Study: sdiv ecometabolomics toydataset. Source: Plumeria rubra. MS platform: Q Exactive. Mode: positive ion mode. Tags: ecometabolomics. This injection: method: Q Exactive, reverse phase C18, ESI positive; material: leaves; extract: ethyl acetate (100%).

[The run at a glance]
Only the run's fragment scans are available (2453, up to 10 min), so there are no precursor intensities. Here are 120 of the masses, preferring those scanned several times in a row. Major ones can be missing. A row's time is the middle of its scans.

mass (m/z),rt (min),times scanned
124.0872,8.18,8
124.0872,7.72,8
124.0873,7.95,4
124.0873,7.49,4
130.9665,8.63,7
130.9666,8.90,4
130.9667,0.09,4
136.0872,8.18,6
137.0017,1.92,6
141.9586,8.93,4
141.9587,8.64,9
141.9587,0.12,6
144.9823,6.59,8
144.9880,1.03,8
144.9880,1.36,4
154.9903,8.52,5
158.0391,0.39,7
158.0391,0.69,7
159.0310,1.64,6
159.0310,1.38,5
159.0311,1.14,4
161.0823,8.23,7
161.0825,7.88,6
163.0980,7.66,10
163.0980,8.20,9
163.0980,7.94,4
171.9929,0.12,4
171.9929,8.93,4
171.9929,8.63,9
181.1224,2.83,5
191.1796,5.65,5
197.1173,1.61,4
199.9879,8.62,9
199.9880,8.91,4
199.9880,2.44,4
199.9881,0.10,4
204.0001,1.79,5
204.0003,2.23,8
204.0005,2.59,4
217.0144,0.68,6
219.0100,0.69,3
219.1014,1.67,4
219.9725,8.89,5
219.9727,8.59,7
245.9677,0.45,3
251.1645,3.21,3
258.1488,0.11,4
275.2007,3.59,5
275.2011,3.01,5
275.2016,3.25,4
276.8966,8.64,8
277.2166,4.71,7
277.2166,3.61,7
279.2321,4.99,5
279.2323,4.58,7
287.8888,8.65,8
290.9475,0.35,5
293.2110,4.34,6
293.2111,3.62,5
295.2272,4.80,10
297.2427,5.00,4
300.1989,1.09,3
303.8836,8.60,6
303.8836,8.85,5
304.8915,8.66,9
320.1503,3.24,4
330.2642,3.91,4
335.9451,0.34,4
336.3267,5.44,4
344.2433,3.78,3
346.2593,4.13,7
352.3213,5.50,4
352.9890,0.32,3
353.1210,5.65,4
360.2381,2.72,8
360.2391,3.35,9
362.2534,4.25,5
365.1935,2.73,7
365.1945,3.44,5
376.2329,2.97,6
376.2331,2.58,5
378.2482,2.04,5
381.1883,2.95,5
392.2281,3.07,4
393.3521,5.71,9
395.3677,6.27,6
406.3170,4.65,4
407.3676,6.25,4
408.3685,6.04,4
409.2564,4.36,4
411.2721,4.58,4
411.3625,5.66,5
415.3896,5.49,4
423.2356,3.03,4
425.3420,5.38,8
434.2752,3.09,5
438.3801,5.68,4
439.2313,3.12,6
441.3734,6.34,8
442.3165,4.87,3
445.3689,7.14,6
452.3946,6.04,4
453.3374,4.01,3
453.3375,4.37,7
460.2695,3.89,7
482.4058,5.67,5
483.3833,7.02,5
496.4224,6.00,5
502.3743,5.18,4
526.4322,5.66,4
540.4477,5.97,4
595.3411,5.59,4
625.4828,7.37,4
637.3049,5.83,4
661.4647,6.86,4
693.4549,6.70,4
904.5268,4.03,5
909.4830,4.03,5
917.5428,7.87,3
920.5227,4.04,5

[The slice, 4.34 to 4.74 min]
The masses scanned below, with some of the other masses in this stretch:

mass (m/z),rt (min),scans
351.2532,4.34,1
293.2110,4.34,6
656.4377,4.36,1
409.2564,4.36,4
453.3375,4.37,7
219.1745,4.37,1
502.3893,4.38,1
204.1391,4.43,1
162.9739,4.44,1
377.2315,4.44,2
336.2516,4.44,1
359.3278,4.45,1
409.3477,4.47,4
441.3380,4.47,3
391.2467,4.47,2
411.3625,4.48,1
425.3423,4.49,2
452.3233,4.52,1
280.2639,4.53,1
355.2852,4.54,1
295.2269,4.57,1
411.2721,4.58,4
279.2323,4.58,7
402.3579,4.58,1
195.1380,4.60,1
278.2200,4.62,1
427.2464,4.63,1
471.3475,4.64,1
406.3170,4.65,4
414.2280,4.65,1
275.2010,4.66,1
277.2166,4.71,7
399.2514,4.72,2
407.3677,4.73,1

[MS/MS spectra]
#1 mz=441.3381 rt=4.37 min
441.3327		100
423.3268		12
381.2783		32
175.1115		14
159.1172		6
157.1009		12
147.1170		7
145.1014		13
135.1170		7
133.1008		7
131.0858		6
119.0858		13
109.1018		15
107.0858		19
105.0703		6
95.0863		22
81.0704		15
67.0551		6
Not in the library, but it fragments like a known compound (C=C(C)C1CCC2(COC(C)=O)CCC3(C)C(CCC4C5(C)CCC(=O)C(C)(C)C5CCC43C)C12) offset by -42.0470 = -C3H6. So [M+H]+ of C29H44O3. The scaffold is a hypothesis.
Annotated peaks: 67.0551 C5H7+ | 81.0704 C6H9+ | 95.0863 C7H11+ | 105.0703 C8H9+ | 107.0858 C8H11+ | 109.1018 C8H13+ | 119.0858 C9H11+ | 131.0858 C10H11+ | 133.1008 C10H13+ | 135.1170 C10H15+ | 145.1014 C11H13+ | 147.1170 C11H15+ | 157.1009 C12H13+ | 159.1172 C12H15+ | 423.3268 C29H43O2+ | 441.3327 C29H45O3+ (precursor)

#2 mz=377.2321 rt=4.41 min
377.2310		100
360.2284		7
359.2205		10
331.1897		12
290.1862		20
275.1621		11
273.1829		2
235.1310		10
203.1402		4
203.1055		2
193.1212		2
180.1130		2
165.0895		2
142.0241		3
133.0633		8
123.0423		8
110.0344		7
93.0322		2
Ion C20H34NaO5+, likely [M+Na]+ of C20H34O5; structure open. (p = 0.84).
Annotated peaks: 93.0322 C4H6NaO+ | 123.0423 C5H8NaO2+ | 133.0633 C7H10NaO+ | 165.0895 C8H14NaO2+ | 193.1212 C10H18NaO2+ | 203.1055 C11H16NaO2+ | 203.1402 C12H20NaO+ | 235.1310 C12H20NaO3+ | 273.1829 C16H26NaO2+ | 275.1621 C15H24NaO3+ | 331.1897 C18H28NaO4+ | 359.2205 C20H32NaO4+ | 360.2284 C20H33NaO4+• | 377.2310 C20H34NaO5+ (precursor)

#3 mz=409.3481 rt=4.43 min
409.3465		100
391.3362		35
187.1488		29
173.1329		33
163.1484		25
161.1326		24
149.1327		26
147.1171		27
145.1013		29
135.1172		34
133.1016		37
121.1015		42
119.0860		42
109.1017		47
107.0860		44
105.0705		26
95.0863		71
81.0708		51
Ion formula C29H45O+; adduct and structure open. (p = 1.00).
Annotated peaks: 81.0708 C6H9+ | 95.0863 C7H11+ | 105.0705 C8H9+ | 107.0860 C8H11+ | 109.1017 C8H13+ | 119.0860 C9H11+ | 121.1015 C9H13+ | 133.1016 C10H13+ | 135.1172 C10H15+ | 145.1013 C11H13+ | 147.1171 C11H15+ | 149.1327 C11H17+ | 161.1326 C12H17+ | 163.1484 C12H19+ | 173.1329 C13H17+ | 187.1488 C14H19+ | 391.3362 C29H43+ | 409.3465 C29H45O+ (precursor)

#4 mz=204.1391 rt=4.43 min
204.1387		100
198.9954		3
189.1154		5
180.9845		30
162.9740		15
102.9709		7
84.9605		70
Likely inorganic or metal-containing ion. (p = 0.80)

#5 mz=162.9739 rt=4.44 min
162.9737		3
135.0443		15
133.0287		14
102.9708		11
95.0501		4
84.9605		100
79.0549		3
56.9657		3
Probably not a sample metabolite as such: calcium adduct ion, CaC3H7O3S+. (p = 0.60)

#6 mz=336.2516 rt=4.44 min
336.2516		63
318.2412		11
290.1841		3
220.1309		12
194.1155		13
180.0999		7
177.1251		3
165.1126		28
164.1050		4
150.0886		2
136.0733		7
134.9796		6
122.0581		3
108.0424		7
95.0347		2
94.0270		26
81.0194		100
Ion C18H35NNaO3+, likely [M+Na]+ of C18H35NO3; structure open. (p = 0.83).
Annotated peaks: 94.0270 C3H5NNaO+ | 108.0424 C4H7NNaO+ | 136.0733 C6H11NNaO+ | 180.0999 C8H15NNaO2+ | 194.1155 C9H17NNaO2+ | 220.1309 C11H19NNaO2+ | 318.2412 C18H33NNaO2+ | 336.2516 C18H35NNaO3+ (precursor)

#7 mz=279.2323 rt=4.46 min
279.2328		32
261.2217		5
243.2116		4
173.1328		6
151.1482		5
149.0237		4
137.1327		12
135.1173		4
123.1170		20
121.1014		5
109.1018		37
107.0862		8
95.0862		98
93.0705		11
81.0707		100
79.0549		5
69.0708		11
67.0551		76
Ion formula C18H31O2+; adduct and structure open. (p = 1.00). Likely class: Fatty Acyls.
Annotated peaks: 67.0551 C5H7+ | 69.0708 C5H9+ | 79.0549 C6H7+ | 81.0707 C6H9+ | 93.0705 C7H9+ | 95.0862 C7H11+ | 107.0862 C8H11+ | 109.1018 C8H13+ | 121.1014 C9H13+ | 123.1170 C9H15+ | 135.1173 C10H15+ | 137.1327 C10H17+ | 151.1482 C11H19+ | 243.2116 C18H27+ | 261.2217 C18H29O+ | 279.2328 C18H31O2+ (precursor)

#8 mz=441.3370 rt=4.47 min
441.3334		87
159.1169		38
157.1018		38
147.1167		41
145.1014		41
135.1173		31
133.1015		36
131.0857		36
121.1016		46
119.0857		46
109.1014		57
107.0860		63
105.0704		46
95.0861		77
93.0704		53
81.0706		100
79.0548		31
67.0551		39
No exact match. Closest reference: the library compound, COC(=O)C1(C)CCC2(C)CCC3(C)C(=C2C1)CC(=O)C1C2(C)CCC(O)C(C)(C)C2CCC13C ([M+H]+ 485.3625), shifted by -44.0262 (-C2H4O). So [M+H]+ of C29H44O3. The scaffold is a hypothesis.
Annotated peaks: 67.0551 C5H7+ | 79.0548 C6H7+ | 81.0706 C6H9+ | 93.0704 C7H9+ | 95.0861 C7H11+ | 105.0704 C8H9+ | 107.0860 C8H11+ | 109.1014 C8H13+ | 119.0857 C9H11+ | 121.1016 C9H13+ | 131.0857 C10H11+ | 133.1015 C10H13+ | 135.1173 C10H15+ | 145.1014 C11H13+ | 147.1167 C11H15+ | 157.1018 C12H13+ | 159.1169 C12H15+ | 441.3334 C29H45O3+ (precursor)

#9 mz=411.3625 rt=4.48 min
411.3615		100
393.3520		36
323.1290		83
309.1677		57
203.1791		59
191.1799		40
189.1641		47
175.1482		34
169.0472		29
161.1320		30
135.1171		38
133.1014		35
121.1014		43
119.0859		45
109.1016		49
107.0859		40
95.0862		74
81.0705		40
Ion formula C29H47O+; adduct and structure open. (p = 1.00). Likely class: Prenol lipids.
Annotated peaks: 81.0705 C6H9+ | 95.0862 C7H11+ | 107.0859 C8H11+ | 109.1016 C8H13+ | 119.0859 C9H11+ | 121.1014 C9H13+ | 133.1014 C10H13+ | 135.1171 C10H15+ | 161.1320 C12H17+ | 175.1482 C13H19+ | 189.1641 C14H21+ | 191.1799 C14H23+ | 203.1791 C15H23+ | 393.3520 C29H45+ | 411.3615 C29H47O+ (precursor)

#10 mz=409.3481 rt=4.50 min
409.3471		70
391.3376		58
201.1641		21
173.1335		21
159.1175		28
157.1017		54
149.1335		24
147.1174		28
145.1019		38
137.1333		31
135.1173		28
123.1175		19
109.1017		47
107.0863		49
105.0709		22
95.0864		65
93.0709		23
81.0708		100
Ion formula C29H45O+; adduct and structure open. (p = 1.00).
Annotated peaks: 81.0708 C6H9+ | 93.0709 C7H9+ | 95.0864 C7H11+ | 105.0709 C8H9+ | 107.0863 C8H11+ | 109.1017 C8H13+ | 123.1175 C9H15+ | 135.1173 C10H15+ | 137.1333 C10H17+ | 145.1019 C11H13+ | 147.1174 C11H15+ | 149.1335 C11H17+ | 157.1017 C12H13+ | 159.1175 C12H15+ | 173.1335 C13H17+ | 201.1641 C15H21+ | 391.3376 C29H43+ | 409.3471 C29H45O+ (precursor)

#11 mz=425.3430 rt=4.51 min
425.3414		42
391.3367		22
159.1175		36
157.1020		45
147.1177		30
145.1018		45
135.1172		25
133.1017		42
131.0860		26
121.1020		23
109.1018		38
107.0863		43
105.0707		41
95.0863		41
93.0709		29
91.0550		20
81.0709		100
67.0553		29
Ion formula C29H45O2+; adduct and structure open. (p = 0.99).
Annotated peaks: 67.0553 C5H7+ | 81.0709 C6H9+ | 91.0550 C7H7+ | 93.0709 C7H9+ | 95.0863 C7H11+ | 105.0707 C8H9+ | 107.0863 C8H11+ | 109.1018 C8H13+ | 121.1020 C9H13+ | 131.0860 C10H11+ | 133.1017 C10H13+ | 135.1172 C10H15+ | 145.1018 C11H13+ | 147.1177 C11H15+ | 157.1020 C12H13+ | 159.1175 C12H15+ | 425.3414 C29H45O2+ (precursor)

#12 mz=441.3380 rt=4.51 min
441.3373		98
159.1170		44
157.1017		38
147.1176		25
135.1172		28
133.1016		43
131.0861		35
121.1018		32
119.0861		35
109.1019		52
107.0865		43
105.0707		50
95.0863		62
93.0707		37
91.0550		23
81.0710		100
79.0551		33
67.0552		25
Ion formula C29H45O3+; adduct and structure open. (p = 0.99).
Annotated peaks: 67.0552 C5H7+ | 79.0551 C6H7+ | 81.0710 C6H9+ | 91.0550 C7H7+ | 93.0707 C7H9+ | 95.0863 C7H11+ | 105.0707 C8H9+ | 107.0865 C8H11+ | 109.1019 C8H13+ | 119.0861 C9H11+ | 121.1018 C9H13+ | 131.0861 C10H11+ | 133.1016 C10H13+ | 135.1172 C10H15+ | 147.1176 C11H15+ | 157.1017 C12H13+ | 159.1170 C12H15+ | 441.3373 C29H45O3+ (precursor)

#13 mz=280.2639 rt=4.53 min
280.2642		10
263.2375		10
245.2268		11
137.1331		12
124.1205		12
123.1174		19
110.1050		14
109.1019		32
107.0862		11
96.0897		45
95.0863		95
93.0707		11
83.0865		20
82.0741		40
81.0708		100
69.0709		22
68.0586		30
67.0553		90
Ion formula C18H34NO+; adduct and structure open. (p = 0.95).
Annotated peaks: 67.0553 C5H7+ | 69.0709 C5H9+ | 81.0708 C6H9+ | 83.0865 C6H11+ | 93.0707 C7H9+ | 95.0863 C7H11+ | 107.0862 C8H11+ | 109.1019 C8H13+ | 123.1174 C9H15+ | 137.1331 C10H17+ | 245.2268 C18H29+ | 263.2375 C18H31O+ | 280.2642 C18H34NO+ (precursor)

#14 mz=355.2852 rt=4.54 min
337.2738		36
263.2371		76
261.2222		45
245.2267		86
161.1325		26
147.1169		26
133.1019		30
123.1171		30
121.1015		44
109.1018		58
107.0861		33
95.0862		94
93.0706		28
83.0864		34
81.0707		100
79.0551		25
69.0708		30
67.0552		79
Ion formula C21H39O4+; adduct and structure open. (p = 1.00).
Annotated peaks: 67.0552 C5H7+ | 69.0708 C5H9+ | 79.0551 C6H7+ | 81.0707 C6H9+ | 83.0864 C6H11+ | 93.0706 C7H9+ | 95.0862 C7H11+ | 107.0861 C8H11+ | 109.1018 C8H13+ | 121.1015 C9H13+ | 123.1171 C9H15+ | 133.1019 C10H13+ | 147.1169 C11H15+ | 161.1325 C12H17+ | 245.2267 C18H29+ | 261.2222 C18H29O+ | 263.2371 C18H31O+ | 337.2738 C21H37O3+

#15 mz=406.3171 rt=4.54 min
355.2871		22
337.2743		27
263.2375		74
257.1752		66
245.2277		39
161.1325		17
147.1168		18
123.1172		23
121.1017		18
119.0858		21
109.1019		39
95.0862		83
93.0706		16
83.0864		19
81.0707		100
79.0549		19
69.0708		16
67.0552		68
Ion C21H44NO6+, likely [M+NH4]+ of C21H40O6; structure open. (p = 0.92).
Annotated peaks: 67.0552 C5H7+ | 69.0708 C5H9+ | 79.0549 C6H7+ | 81.0707 C6H9+ | 83.0864 C6H11+ | 93.0706 C7H9+ | 95.0862 C7H11+ | 109.1019 C8H13+ | 119.0858 C9H11+ | 121.1017 C9H13+ | 123.1172 C9H15+ | 147.1168 C11H15+ | 161.1325 C12H17+ | 245.2277 C18H29+ | 263.2375 C18H31O+

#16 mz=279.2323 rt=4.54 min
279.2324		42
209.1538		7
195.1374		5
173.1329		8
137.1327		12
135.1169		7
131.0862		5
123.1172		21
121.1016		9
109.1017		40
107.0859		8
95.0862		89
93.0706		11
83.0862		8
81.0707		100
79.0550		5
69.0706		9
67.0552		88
Ion formula C18H31O2+; adduct and structure open. (p = 1.00). Likely class: Fatty Acyls.
Annotated peaks: 67.0552 C5H7+ | 69.0706 C5H9+ | 79.0550 C6H7+ | 81.0707 C6H9+ | 83.0862 C6H11+ | 93.0706 C7H9+ | 95.0862 C7H11+ | 107.0859 C8H11+ | 109.1017 C8H13+ | 121.1016 C9H13+ | 123.1172 C9H15+ | 131.0862 C10H11+ | 135.1169 C10H15+ | 137.1327 C10H17+ | 195.1374 C12H19O2+ | 209.1538 C13H21O2+ | 279.2324 C18H31O2+ (precursor)

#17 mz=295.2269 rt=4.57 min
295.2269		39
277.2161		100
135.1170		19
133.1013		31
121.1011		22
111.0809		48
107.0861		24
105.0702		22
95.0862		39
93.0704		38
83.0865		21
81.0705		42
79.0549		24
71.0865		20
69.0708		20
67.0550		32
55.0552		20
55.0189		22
Ion formula C18H31O3+; adduct and structure open. (p = 1.00).
Annotated peaks: 55.0189 C3H3O+ | 55.0552 C4H7+ | 67.0550 C5H7+ | 69.0708 C5H9+ | 71.0865 C5H11+ | 79.0549 C6H7+ | 81.0705 C6H9+ | 83.0865 C6H11+ | 93.0704 C7H9+ | 95.0862 C7H11+ | 105.0702 C8H9+ | 107.0861 C8H11+ | 111.0809 C7H11O+ | 121.1011 C9H13+ | 133.1013 C10H13+ | 135.1170 C10H15+ | 277.2161 C18H29O2+ | 295.2269 C18H31O3+ (precursor)

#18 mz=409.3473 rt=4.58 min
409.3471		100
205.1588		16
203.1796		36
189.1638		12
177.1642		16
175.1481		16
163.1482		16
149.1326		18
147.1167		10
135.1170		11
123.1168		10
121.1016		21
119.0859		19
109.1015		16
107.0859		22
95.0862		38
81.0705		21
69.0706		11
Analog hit: Katonic acid methyl ester | COC(=O)C1(C)CCC2(C)CCC3(C)C(=CCC4C5(C)CCC(O)C(C)(C)C5CCC43C)C2C1 | [M+H-H2O]+ | delta -44.0262 | -C2H4O. Ion formula C29H45O+. The scaffold is a hypothesis.
Annotated peaks: 69.0706 C5H9+ | 81.0705 C6H9+ | 95.0862 C7H11+ | 107.0859 C8H11+ | 109.1015 C8H13+ | 119.0859 C9H11+ | 121.1016 C9H13+ | 123.1168 C9H15+ | 135.1170 C10H15+ | 147.1167 C11H15+ | 149.1326 C11H17+ | 163.1482 C12H19+ | 175.1481 C13H19+ | 177.1642 C13H21+ | 189.1638 C14H21+ | 203.1796 C15H23+ | 205.1588 C14H21O+ | 409.3471 C29H45O+ (precursor)

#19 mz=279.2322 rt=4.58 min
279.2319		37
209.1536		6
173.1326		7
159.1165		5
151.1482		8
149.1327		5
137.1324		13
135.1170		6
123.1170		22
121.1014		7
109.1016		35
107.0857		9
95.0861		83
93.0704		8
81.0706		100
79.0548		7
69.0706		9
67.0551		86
Ion formula C18H31O2+; adduct and structure open. (p = 1.00). Likely class: Fatty Acyls.
Annotated peaks: 67.0551 C5H7+ | 69.0706 C5H9+ | 79.0548 C6H7+ | 81.0706 C6H9+ | 93.0704 C7H9+ | 95.0861 C7H11+ | 107.0857 C8H11+ | 109.1016 C8H13+ | 121.1014 C9H13+ | 123.1170 C9H15+ | 135.1170 C10H15+ | 137.1324 C10H17+ | 149.1327 C11H17+ | 151.1482 C11H19+ | 209.1536 C13H21O2+ | 279.2319 C18H31O2+ (precursor)

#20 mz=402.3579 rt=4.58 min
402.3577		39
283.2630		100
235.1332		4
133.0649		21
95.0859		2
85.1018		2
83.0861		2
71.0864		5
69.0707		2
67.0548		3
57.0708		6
Ion formula C23H48NO4+; adduct and structure open. (p = 0.99).
Structure candidates for C23H48NO4 [M]+, most likely first: 2-hexadecanoyloxyethyl-bis(2-hydroxyethyl)-methylazanium, CCCCCCCCCCCCCCCC(=O)OCC[N+](C)(CCO)CCO, p=0.37 | something else, p=0.63
Annotated peaks: 57.0708 C4H9+ | 71.0864 C5H11+ | 133.0649 C9H9O+ | 283.2630 C18H35O2+ | 402.3577 C23H48NO4+ (precursor)

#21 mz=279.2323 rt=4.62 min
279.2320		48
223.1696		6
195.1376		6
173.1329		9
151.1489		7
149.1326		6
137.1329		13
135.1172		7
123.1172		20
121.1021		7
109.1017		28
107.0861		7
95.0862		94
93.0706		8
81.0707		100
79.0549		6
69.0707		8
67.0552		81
Ion formula C18H31O2+; adduct and structure open. (p = 1.00). Likely class: Fatty Acyls.
Annotated peaks: 67.0552 C5H7+ | 69.0707 C5H9+ | 79.0549 C6H7+ | 81.0707 C6H9+ | 93.0706 C7H9+ | 95.0862 C7H11+ | 107.0861 C8H11+ | 109.1017 C8H13+ | 121.1021 C9H13+ | 123.1172 C9H15+ | 135.1172 C10H15+ | 137.1329 C10H17+ | 149.1326 C11H17+ | 151.1489 C11H19+ | 195.1376 C12H19O2+ | 223.1696 C14H23O2+ | 279.2320 C18H31O2+ (precursor)

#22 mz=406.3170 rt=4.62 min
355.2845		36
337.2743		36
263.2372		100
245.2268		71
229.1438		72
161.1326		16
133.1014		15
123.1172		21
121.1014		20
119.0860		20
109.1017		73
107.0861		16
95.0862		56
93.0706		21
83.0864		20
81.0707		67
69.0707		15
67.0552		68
Ion C21H44NO6+, likely [M+NH4]+ of C21H40O6; structure open. (p = 0.94).
Annotated peaks: 67.0552 C5H7+ | 69.0707 C5H9+ | 81.0707 C6H9+ | 83.0864 C6H11+ | 93.0706 C7H9+ | 95.0862 C7H11+ | 107.0861 C8H11+ | 109.1017 C8H13+ | 119.0860 C9H11+ | 121.1014 C9H13+ | 123.1172 C9H15+ | 133.1014 C10H13+ | 161.1326 C12H17+ | 245.2268 C18H29+ | 263.2372 C18H31O+

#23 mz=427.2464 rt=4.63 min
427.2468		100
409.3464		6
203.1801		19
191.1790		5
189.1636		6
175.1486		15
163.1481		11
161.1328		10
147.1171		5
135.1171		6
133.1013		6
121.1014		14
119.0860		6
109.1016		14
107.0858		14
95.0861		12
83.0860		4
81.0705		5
Elutes with scan 15, and the two masses fit one molecule, C21H40O6, as [M+NH4]+ there and [M+K]+ here. The ion is then C21H40KO6+.
Annotated peaks: 81.0705 C6H9+ | 83.0860 C6H11+ | 95.0861 C7H11+ | 107.0858 C8H11+ | 109.1016 C8H13+ | 119.0860 C9H11+ | 121.1014 C9H13+ | 133.1013 C10H13+ | 135.1171 C10H15+ | 147.1171 C11H15+ | 161.1328 C12H17+ | 163.1481 C12H19+ | 175.1486 C13H19+ | 189.1636 C14H21+ | 191.1790 C14H23+ | 203.1801 C15H23+ | 427.2468 C21H40KO6+ (precursor)

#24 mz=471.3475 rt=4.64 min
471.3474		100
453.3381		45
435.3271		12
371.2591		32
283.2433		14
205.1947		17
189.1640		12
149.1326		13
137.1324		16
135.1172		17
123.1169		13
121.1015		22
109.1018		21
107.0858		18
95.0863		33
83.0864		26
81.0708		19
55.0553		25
Level 3: related to the [M+H-H2O]+ ion of 24(S)-hydroxycholesterol, CC(C)C(O)CCC(C)C1CCC2C3CC=C4CC(O)CCC4(C)C3CCC12C, with +C3H2O3 (+86.0004 Da). That gives C30H47O4+. Treat the relationship as a lead only.
Annotated peaks: 55.0553 C4H7+ | 81.0708 C6H9+ | 83.0864 C6H11+ | 95.0863 C7H11+ | 107.0858 C8H11+ | 109.1018 C8H13+ | 121.1015 C9H13+ | 123.1169 C9H15+ | 135.1172 C10H15+ | 137.1324 C10H17+ | 149.1326 C11H17+ | 189.1640 C14H21+ | 283.2433 C21H31+ | 371.2591 C24H35O3+ | 453.3381 C30H45O3+ | 471.3474 C30H47O4+ (precursor)

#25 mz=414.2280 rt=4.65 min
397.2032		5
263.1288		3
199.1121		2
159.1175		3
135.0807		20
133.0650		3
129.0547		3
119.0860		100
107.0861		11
Ion C24H32NO5+, likely [M+NH4]+ of C24H28O5; structure open. (p = 0.94).
Annotated peaks: 107.0861 C8H11+ | 119.0860 C9H11+ | 135.0807 C9H11O+ | 397.2032 C24H29O5+

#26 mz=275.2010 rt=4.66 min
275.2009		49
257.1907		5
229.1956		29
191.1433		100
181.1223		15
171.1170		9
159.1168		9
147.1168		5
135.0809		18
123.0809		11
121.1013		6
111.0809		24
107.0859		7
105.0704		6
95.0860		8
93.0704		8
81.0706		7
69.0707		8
Ion formula C18H27O2+; adduct and structure open. (p = 1.00).
Annotated peaks: 69.0707 C5H9+ | 81.0706 C6H9+ | 93.0704 C7H9+ | 95.0860 C7H11+ | 105.0704 C8H9+ | 107.0859 C8H11+ | 111.0809 C7H11O+ | 121.1013 C9H13+ | 123.0809 C8H11O+ | 135.0809 C9H11O+ | 147.1168 C11H15+ | 159.1168 C12H15+ | 171.1170 C13H15+ | 181.1223 C11H17O2+ | 191.1433 C13H19O+ | 229.1956 C17H25+ | 257.1907 C18H25O+ | 275.2009 C18H27O2+ (precursor)

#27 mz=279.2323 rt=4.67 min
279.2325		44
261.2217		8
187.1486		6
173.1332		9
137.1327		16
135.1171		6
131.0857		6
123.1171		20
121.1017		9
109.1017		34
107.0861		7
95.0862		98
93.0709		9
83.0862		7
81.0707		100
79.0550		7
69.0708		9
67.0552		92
Ion formula C18H31O2+; adduct and structure open. (p = 1.00). Likely class: Fatty Acyls.
Annotated peaks: 67.0552 C5H7+ | 69.0708 C5H9+ | 79.0550 C6H7+ | 81.0707 C6H9+ | 83.0862 C6H11+ | 93.0709 C7H9+ | 95.0862 C7H11+ | 107.0861 C8H11+ | 109.1017 C8H13+ | 121.1017 C9H13+ | 123.1171 C9H15+ | 131.0857 C10H11+ | 135.1171 C10H15+ | 137.1327 C10H17+ | 261.2217 C18H29O+ | 279.2325 C18H31O2+ (precursor)

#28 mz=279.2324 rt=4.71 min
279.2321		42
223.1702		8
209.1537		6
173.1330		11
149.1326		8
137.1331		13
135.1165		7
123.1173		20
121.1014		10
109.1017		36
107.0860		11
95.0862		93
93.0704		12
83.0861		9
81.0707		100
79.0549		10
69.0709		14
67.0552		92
Ion formula C18H31O2+; adduct and structure open. (p = 1.00). Likely class: Fatty Acyls. May be an in-source fragment.
Annotated peaks: 67.0552 C5H7+ | 69.0709 C5H9+ | 79.0549 C6H7+ | 81.0707 C6H9+ | 83.0861 C6H11+ | 93.0704 C7H9+ | 95.0862 C7H11+ | 107.0860 C8H11+ | 109.1017 C8H13+ | 121.1014 C9H13+ | 123.1173 C9H15+ | 135.1165 C10H15+ | 137.1331 C10H17+ | 149.1326 C11H17+ | 209.1537 C13H21O2+ | 223.1702 C14H23O2+ | 279.2321 C18H31O2+ (precursor)

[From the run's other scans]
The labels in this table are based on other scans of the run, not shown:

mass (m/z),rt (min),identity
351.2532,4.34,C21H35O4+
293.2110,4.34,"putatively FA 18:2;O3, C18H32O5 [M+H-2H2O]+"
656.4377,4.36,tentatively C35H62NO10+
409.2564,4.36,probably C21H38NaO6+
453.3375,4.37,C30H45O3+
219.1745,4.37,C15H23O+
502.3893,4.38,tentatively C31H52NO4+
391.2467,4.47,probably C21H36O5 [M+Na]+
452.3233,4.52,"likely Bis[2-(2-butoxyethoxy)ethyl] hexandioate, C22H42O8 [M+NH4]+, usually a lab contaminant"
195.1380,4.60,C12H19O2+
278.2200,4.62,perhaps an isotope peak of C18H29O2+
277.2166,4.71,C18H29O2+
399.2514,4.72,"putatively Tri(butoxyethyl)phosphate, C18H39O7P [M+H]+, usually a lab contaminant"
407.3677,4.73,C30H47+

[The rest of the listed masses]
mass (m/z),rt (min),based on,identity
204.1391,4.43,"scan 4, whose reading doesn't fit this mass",no label
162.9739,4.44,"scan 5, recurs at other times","probably a calcium adduct ion (perhaps background, or a peak's tail)"
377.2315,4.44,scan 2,probably C20H34O5 [M+Na]+
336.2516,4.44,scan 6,probably C18H35NO3 [M+Na]+
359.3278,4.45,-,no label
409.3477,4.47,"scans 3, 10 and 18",C29H45O+
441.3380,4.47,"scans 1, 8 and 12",probably C29H44O3 [M+H]+
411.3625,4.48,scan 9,C29H47O+
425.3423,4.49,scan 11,C29H45O2+
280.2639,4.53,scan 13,C18H34NO+
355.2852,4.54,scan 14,C21H39O4+
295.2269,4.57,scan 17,C18H31O3+
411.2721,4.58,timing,probably [M+Na]+ of the molecule that gives 406.3170 (C21H40O6)
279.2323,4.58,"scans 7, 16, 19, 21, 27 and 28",C18H31O2+
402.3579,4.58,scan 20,C23H48NO4+
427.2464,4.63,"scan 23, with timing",probably [M+K]+ of the molecule that gives 406.3170 (C21H40O6)
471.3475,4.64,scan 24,C30H47O4+
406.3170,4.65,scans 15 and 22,probably C21H40O6 [M+NH4]+
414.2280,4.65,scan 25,probably C24H28O5 [M+NH4]+
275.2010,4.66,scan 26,C18H27O2+

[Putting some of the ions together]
- At 4.65 min, 3 masses probably come from one molecule, C21H40O6: 406.3170 [M+NH4]+, 411.2721 [M+Na]+ and 427.2464 [M+K]+.